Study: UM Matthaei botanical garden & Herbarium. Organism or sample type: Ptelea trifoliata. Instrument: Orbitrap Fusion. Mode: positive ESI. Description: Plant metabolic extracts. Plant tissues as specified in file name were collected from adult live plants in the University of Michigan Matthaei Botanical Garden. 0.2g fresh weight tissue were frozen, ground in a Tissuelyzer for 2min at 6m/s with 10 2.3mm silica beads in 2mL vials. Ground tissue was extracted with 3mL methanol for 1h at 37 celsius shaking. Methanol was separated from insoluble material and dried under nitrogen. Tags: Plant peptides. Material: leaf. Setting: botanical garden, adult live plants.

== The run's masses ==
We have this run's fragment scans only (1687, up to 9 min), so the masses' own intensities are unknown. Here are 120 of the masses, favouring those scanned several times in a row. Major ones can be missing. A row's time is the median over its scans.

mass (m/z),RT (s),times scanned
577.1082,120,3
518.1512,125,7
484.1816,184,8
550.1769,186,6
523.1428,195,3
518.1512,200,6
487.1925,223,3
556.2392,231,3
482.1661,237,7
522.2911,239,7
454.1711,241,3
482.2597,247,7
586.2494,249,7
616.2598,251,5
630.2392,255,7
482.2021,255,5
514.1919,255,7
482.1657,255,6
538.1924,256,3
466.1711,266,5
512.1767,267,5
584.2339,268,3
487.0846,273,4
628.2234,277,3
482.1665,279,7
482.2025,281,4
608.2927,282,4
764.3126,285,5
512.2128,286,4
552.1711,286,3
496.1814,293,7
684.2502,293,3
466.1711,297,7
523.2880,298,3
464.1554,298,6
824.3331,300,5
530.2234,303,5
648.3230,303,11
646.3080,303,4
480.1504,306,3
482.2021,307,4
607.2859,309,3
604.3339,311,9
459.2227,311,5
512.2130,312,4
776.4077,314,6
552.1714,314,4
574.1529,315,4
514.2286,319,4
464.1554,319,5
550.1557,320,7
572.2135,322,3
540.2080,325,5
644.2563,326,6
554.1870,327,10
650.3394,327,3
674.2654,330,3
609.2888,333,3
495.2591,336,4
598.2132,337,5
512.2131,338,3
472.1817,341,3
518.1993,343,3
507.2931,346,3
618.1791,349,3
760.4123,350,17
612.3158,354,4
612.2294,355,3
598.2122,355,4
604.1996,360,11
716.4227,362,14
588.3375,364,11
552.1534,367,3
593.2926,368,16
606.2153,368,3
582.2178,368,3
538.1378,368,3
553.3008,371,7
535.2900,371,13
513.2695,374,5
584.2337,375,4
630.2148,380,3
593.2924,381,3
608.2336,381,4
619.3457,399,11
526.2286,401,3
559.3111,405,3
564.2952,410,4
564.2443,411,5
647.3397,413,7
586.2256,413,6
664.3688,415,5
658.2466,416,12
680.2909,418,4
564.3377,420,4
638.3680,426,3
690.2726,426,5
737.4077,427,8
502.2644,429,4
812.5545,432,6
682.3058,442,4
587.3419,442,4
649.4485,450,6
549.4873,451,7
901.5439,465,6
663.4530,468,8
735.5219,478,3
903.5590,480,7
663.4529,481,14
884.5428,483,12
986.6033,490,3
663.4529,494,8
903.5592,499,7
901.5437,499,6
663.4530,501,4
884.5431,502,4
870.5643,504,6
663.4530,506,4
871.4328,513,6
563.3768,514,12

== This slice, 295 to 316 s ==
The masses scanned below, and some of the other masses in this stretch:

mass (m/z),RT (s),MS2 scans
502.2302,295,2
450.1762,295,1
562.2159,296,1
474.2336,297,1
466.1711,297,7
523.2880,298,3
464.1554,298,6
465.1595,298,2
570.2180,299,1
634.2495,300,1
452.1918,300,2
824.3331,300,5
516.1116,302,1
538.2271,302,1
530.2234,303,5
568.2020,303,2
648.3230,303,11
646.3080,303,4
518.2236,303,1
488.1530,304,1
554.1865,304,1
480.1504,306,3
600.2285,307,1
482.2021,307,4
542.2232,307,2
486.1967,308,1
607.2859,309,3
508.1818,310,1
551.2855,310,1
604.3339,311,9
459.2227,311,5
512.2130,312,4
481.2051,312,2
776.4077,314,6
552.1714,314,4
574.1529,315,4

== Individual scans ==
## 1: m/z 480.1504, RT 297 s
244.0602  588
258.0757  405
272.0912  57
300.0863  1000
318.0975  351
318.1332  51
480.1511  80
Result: Tentative composition C22H26NO11+.
Annotated peaks:
244.0602 = C13H10NO4+
258.0757 = C14H12NO4+
272.0912 = C15H14NO4+
300.0863 = C16H14NO5+
318.0975 = C16H16NO6+
318.1332 = C17H20NO5+
480.1511 = C22H26NO11+ precursor

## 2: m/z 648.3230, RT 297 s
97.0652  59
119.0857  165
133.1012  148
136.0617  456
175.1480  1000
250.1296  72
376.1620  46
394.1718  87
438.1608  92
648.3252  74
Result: By mass alone: 133.1012 C10H13+, 119.0857 C9H11+, 97.0652 C6H9O+. Formula: undetermined. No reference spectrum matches.

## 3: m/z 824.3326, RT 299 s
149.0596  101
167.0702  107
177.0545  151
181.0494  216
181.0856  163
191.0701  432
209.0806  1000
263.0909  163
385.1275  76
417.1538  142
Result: C39H54NO18+; most likely C39H50O18 as [M+NH4]+. No structure assigned. Class: Lignan glycosides.
Structure candidates for C39H50O18 [M+NH4]+, most likely first:
9% COc1cc(C2OCC3C(c4cc(OC)c(OC(CO)C(O)c5cc(OC)c(OC6OC(CO)C(O)C(O)C6O)c(OC)c5)c(OC)c4)OCC23)cc(OC)c1O
7% COc1cc(C(O)C(CO)Oc2c(OC)cc(C3OCC4C(c5cc(OC)c(OC6OC(CO)C(O)C(O)C6O)c(OC)c5)OCC34)cc2OC)cc(OC)c1O
84% other
Annotated peaks:
149.0596 = C9H9O2+
167.0702 = C9H11O3+
177.0545 = C10H9O3+
181.0494 = C9H9O4+
181.0856 = C10H13O3+
191.0701 = C11H11O3+
209.0806 = C11H13O4+
263.0909 = C14H15O5+
385.1275 = C21H21O7+
417.1538 = C22H25O8+

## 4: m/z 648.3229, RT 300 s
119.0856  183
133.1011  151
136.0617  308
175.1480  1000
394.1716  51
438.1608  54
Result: Tentative composition C30H50NO14+. This ion alone may not settle the call.
Annotated peaks:
119.0856 = C9H11+
133.1011 = C10H13+
175.1480 = C13H19+
394.1716 = C16H28NO10+
438.1608 = C17H28NO12+

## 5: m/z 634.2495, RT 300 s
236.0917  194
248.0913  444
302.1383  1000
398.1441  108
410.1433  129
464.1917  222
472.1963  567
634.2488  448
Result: C31H40NO13+; most likely C31H39NO13 as [M+H]+. No structure assigned. This scan alone may not settle the call.
Annotated peaks:
236.0917 = C12H14NO4+
248.0913 = C13H14NO4+
302.1383 = C17H20NO4+
398.1441 = C18H24NO9+
410.1433 = C19H24NO9+
464.1917 = C23H30NO9+
472.1963 = C25H30NO8+
634.2488 = C31H40NO13+ precursor

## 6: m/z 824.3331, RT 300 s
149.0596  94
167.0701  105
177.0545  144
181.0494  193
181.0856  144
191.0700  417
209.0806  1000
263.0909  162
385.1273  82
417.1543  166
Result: C39H54NO18+; most likely C39H50O18 as [M+NH4]+. No structure assigned. Class: Lignan glycosides.
Structure candidates for C39H50O18 [M+NH4]+, most likely first:
9% COc1cc(C2OCC3C(c4cc(OC)c(OC(CO)C(O)c5cc(OC)c(OC6OC(CO)C(O)C(O)C6O)c(OC)c5)c(OC)c4)OCC23)cc(OC)c1O
7% COc1cc(C(O)C(CO)Oc2c(OC)cc(C3OCC4C(c5cc(OC)c(OC6OC(CO)C(O)C(O)C6O)c(OC)c5)OCC34)cc2OC)cc(OC)c1O
84% other
Annotated peaks:
149.0596 = C9H9O2+
167.0701 = C9H11O3+
177.0545 = C10H9O3+
181.0494 = C9H9O4+
181.0856 = C10H13O3+
191.0700 = C11H11O3+
209.0806 = C11H13O4+
263.0909 = C14H15O5+
385.1273 = C21H21O7+
417.1543 = C22H25O8+

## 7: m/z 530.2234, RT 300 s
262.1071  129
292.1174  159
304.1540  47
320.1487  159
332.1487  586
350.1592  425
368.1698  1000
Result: The ion is C24H36NO12+.
Annotated peaks:
262.1071 = C14H16NO4+
292.1174 = C15H18NO5+
304.1540 = C17H22NO4+
320.1487 = C17H22NO5+
332.1487 = C18H22NO5+
350.1592 = C18H24NO6+
368.1698 = C18H26NO7+

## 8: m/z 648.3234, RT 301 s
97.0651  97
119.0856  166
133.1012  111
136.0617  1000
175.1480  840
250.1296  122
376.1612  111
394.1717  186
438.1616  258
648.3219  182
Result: Tentative composition C30H50NO14+. This ion alone may not settle the call.
Annotated peaks:
97.0651 = C6H9O+
119.0856 = C9H11+
133.1012 = C10H13+
175.1480 = C13H19+
250.1296 = C10H20NO6+
376.1612 = C16H26NO9+
394.1717 = C16H28NO10+
438.1616 = C17H28NO12+
648.3219 = C30H50NO14+ precursor

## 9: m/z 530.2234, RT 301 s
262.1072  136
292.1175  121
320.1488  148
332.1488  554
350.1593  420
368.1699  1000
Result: C24H36NO12+; most likely C24H35NO12 as [M+H]+. No structure assigned.
Annotated peaks:
262.1072 = C14H16NO4+
292.1175 = C15H18NO5+
320.1488 = C17H22NO5+
332.1488 = C18H22NO5+
350.1593 = C18H24NO6+
368.1699 = C18H26NO7+

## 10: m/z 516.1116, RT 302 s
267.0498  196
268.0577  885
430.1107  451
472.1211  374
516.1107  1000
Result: Tentative composition C22H23NNaO12+.
Annotated peaks:
267.0498 = C12H11O7+
268.0577 = C13H11NNaO4+
430.1107 = C19H21NNaO9+ (C3H2O3 lost)
472.1211 = C21H23NNaO10+ (CO2 lost)
516.1107 = C22H23NNaO12+ precursor

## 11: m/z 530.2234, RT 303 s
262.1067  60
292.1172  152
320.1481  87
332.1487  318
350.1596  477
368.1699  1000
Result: C24H36NO12+; most likely C24H35NO12 as [M+H]+. No structure assigned.
Annotated peaks:
262.1067 = C14H16NO4+
292.1172 = C15H18NO5+
320.1481 = C17H22NO5+
332.1487 = C18H22NO5+
350.1596 = C18H24NO6+
368.1699 = C18H26NO7+

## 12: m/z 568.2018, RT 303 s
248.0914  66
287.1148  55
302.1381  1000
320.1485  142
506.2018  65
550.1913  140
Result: C26H34NO13+; most likely C26H33NO13 as [M+H]+. No structure assigned.
Annotated peaks:
248.0914 = C13H14NO4+
302.1381 = C17H20NO4+
320.1485 = C17H22NO5+
506.2018 = C25H32NO10+ (CH2O3 lost)
550.1913 = C26H32NO12+ (H2O lost)

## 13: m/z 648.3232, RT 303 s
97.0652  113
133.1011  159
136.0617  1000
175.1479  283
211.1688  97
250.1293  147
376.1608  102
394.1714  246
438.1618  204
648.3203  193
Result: By mass alone: 133.1011 C10H13+, 97.0652 C6H9O+. Formula: undetermined. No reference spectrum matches.

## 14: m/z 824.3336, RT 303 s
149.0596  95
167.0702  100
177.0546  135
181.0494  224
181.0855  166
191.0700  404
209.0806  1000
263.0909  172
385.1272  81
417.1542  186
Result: C39H54NO18+; most likely C39H50O18 as [M+NH4]+. No structure assigned. Class: Lignan glycosides.
Structure candidates for C39H50O18 [M+NH4]+, most likely first:
9% COc1cc(C2OCC3C(c4cc(OC)c(OC(CO)C(O)c5cc(OC)c(OC6OC(CO)C(O)C(O)C6O)c(OC)c5)c(OC)c4)OCC23)cc(OC)c1O
7% COc1cc(C(O)C(CO)Oc2c(OC)cc(C3OCC4C(c5cc(OC)c(OC6OC(CO)C(O)C(O)C6O)c(OC)c5)OCC34)cc2OC)cc(OC)c1O
84% other
Annotated peaks:
149.0596 = C9H9O2+
167.0702 = C9H11O3+
177.0546 = C10H9O3+
181.0494 = C9H9O4+
181.0855 = C10H13O3+
191.0700 = C11H11O3+
209.0806 = C11H13O4+
263.0909 = C14H15O5+
385.1272 = C21H21O7+
417.1542 = C22H25O8+

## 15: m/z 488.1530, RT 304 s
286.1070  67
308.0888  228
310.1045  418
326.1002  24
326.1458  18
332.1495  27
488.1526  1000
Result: Losses from the precursor: C6H12O6 to 308.0888. Formula candidates: C22H27NNaO10+ 0.27. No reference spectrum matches.

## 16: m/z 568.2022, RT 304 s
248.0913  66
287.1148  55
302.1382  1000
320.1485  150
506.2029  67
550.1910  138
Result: Tentative composition C26H34NO13+.
Annotated peaks:
248.0913 = C13H14NO4+
302.1382 = C17H20NO4+
320.1485 = C17H22NO5+
506.2029 = C25H32NO10+ (CH2O3 lost)
550.1910 = C26H32NO12+ (H2O lost)

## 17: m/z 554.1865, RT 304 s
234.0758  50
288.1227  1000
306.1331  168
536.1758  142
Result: The ion is C25H32NO13+.
Annotated peaks:
234.0758 = C12H12NO4+
288.1227 = C16H18NO4+
306.1331 = C16H20NO5+
536.1758 = C25H30NO12+ (H2O lost)

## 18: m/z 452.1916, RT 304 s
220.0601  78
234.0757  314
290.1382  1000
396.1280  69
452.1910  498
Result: C22H30NO9+; most likely C22H29NO9 as [M+H]+. No structure assigned. Class: Quinolines and derivatives.
Annotated peaks:
220.0601 = C11H10NO4+
234.0757 = C12H12NO4+
290.1382 = C16H20NO4+
396.1280 = C18H22NO9+ (C4H8 lost)
452.1910 = C22H30NO9+ precursor

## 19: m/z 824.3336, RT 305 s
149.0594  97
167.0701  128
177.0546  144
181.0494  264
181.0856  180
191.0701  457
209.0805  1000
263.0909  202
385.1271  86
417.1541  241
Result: C39H54NO18+; most likely C39H50O18 as [M+NH4]+. No structure assigned. Class: Lignan glycosides.
Structure candidates for C39H50O18 [M+NH4]+, most likely first:
9% COc1cc(C2OCC3C(c4cc(OC)c(OC(CO)C(O)c5cc(OC)c(OC6OC(CO)C(O)C(O)C6O)c(OC)c5)c(OC)c4)OCC23)cc(OC)c1O
7% COc1cc(C(O)C(CO)Oc2c(OC)cc(C3OCC4C(c5cc(OC)c(OC6OC(CO)C(O)C(O)C6O)c(OC)c5)OCC34)cc2OC)cc(OC)c1O
84% other
Annotated peaks:
149.0594 = C9H9O2+
167.0701 = C9H11O3+
177.0546 = C10H9O3+
181.0494 = C9H9O4+
181.0856 = C10H13O3+
191.0701 = C11H11O3+
209.0805 = C11H13O4+
263.0909 = C14H15O5+
385.1271 = C21H21O7+
417.1541 = C22H25O8+

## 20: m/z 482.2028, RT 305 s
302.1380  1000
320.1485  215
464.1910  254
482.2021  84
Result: The ion is C23H32NO10+. Class: Quinolines and derivatives.
Annotated peaks:
302.1380 = C17H20NO4+
320.1485 = C17H22NO5+
464.1910 = C23H30NO9+ (H2O lost)
482.2021 = C23H32NO10+ precursor

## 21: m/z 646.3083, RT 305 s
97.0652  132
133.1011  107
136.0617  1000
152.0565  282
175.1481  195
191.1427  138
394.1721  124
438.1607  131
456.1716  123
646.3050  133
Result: Tentative composition C31H44N5O10+.
Annotated peaks:
97.0652 = C6H9O+
133.1011 = C10H13+
136.0617 = C5H6N5+
152.0565 = C5H6N5O+
175.1481 = C13H19+
191.1427 = C13H19O+
438.1607 = C18H24N5O8+
456.1716 = C18H26N5O9+
646.3050 = C31H44N5O10+ precursor

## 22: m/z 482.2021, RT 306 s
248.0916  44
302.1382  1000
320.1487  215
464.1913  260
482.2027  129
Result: The ion is C23H32NO10+. Class: Quinolines and derivatives.
Annotated peaks:
248.0916 = C13H14NO4+
302.1382 = C17H20NO4+
320.1487 = C17H22NO5+
464.1913 = C23H30NO9+ (H2O lost)
482.2027 = C23H32NO10+ precursor

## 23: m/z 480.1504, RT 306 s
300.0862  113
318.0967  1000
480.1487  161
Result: Tentative composition C22H26NO11+.
Annotated peaks:
300.0862 = C16H14NO5+
318.0967 = C16H16NO6+
480.1487 = C22H26NO11+ precursor

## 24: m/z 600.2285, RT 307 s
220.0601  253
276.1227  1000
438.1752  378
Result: The ion is C27H38NO14+. Class: Quinolines and derivatives.
Annotated peaks:
220.0601 = C11H10NO4+
276.1227 = C15H18NO4+
438.1752 = C21H28NO9+

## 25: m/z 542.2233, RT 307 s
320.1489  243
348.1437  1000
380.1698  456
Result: C25H36NO12+; most likely C25H35NO12 as [M+H]+. No structure assigned.
Annotated peaks:
320.1489 = C17H22NO5+
348.1437 = C18H22NO6+
380.1698 = C19H26NO7+

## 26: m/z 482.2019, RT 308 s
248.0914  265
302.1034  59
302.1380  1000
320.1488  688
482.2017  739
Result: The ion is C23H32NO10+. Class: Quinolines and derivatives.
Annotated peaks:
248.0914 = C13H14NO4+
302.1034 = C16H16NO5+
302.1380 = C17H20NO4+
320.1488 = C17H22NO5+
482.2017 = C23H32NO10+ precursor

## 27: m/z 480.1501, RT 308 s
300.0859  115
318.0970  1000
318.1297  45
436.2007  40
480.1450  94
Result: The ion is C22H26NO11+. This ion alone may not settle the call.
Annotated peaks:
300.0859 = C16H14NO5+
318.0970 = C16H16NO6+
480.1450 = C22H26NO11+ precursor

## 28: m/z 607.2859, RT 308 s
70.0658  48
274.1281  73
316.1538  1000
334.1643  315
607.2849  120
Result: Formula candidates: C30H43N2O11+ 0.20. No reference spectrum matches.

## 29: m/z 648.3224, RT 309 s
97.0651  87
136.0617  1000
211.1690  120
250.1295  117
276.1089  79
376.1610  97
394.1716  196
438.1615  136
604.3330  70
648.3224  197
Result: Tentative composition C30H50NO14+. This scan alone may not settle the call.

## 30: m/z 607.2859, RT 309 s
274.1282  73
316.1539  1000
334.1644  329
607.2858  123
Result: Formula candidates: C30H43N2O11+ 0.20. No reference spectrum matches.

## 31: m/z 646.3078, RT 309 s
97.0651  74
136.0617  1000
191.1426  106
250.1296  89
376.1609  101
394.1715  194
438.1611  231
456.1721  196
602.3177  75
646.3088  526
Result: Tentative composition C31H44N5O10+.
Annotated peaks:
97.0651 = C6H9O+
136.0617 = C5H6N5+
191.1426 = C13H19O+
438.1611 = C18H24N5O8+
456.1721 = C18H26N5O9+
602.3177 = C30H44N5O8+ (CO2 lost)
646.3088 = C31H44N5O10+ precursor

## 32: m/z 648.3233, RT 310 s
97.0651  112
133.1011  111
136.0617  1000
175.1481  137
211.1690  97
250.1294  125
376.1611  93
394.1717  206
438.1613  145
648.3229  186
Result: Tentative composition C30H50NO14+. This scan alone may not settle the call.

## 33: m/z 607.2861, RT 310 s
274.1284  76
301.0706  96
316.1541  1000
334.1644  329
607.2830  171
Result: Formula candidates: C30H43N2O11+ 0.16. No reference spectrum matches.

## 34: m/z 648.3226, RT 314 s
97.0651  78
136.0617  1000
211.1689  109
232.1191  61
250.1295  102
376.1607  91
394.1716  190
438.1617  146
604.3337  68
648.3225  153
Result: Tentative composition C30H50NO14+. This scan alone may not settle the call.

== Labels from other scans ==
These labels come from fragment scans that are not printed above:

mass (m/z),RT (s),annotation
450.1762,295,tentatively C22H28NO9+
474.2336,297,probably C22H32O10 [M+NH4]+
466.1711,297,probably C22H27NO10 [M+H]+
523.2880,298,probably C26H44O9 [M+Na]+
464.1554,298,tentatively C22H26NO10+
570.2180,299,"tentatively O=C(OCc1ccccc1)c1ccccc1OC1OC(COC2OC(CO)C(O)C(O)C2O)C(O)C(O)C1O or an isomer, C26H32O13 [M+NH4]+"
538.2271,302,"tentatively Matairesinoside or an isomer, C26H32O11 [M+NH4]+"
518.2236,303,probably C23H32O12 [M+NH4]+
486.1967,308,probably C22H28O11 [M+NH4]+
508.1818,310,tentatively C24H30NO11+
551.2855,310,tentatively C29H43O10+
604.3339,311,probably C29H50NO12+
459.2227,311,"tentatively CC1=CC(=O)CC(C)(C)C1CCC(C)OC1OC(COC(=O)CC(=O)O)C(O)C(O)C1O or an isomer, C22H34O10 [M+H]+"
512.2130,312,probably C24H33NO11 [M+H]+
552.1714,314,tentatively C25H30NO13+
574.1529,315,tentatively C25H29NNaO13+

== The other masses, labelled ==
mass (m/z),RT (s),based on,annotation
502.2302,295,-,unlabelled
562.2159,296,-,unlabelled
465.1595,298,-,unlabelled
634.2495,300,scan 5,probably C31H39NO13 [M+H]+
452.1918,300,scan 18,probably C22H29NO9 [M+H]+
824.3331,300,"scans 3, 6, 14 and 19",probably C39H50O18 [M+NH4]+
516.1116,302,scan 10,tentatively C22H23NNaO12+
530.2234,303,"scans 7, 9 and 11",probably C24H35NO12 [M+H]+
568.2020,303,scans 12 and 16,probably C26H33NO13 [M+H]+
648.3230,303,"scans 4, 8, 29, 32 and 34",tentatively C30H50NO14+
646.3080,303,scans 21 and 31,tentatively C31H44N5O10+
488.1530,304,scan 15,unlabelled
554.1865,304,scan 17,C25H32NO13+
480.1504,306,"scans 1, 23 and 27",tentatively C22H26NO11+
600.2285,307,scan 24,C27H38NO14+
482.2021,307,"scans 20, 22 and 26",C23H32NO10+
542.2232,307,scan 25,probably C25H35NO12 [M+H]+
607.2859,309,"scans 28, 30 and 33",unlabelled
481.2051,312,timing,probably [M+Na]+ of the molecule that gives 459.2227 (C22H34O10)
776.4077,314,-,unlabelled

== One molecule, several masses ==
- At 311 s, 2 masses probably come from one molecule, tentatively CC1=CC(=O)CC(C)(C)C1CCC(C)OC1OC(COC(=O)CC(=O)O)C(O)C(O)C1O or an isomer (C22H34O10): 459.2227 [M+H]+ and 481.2051 [M+Na]+.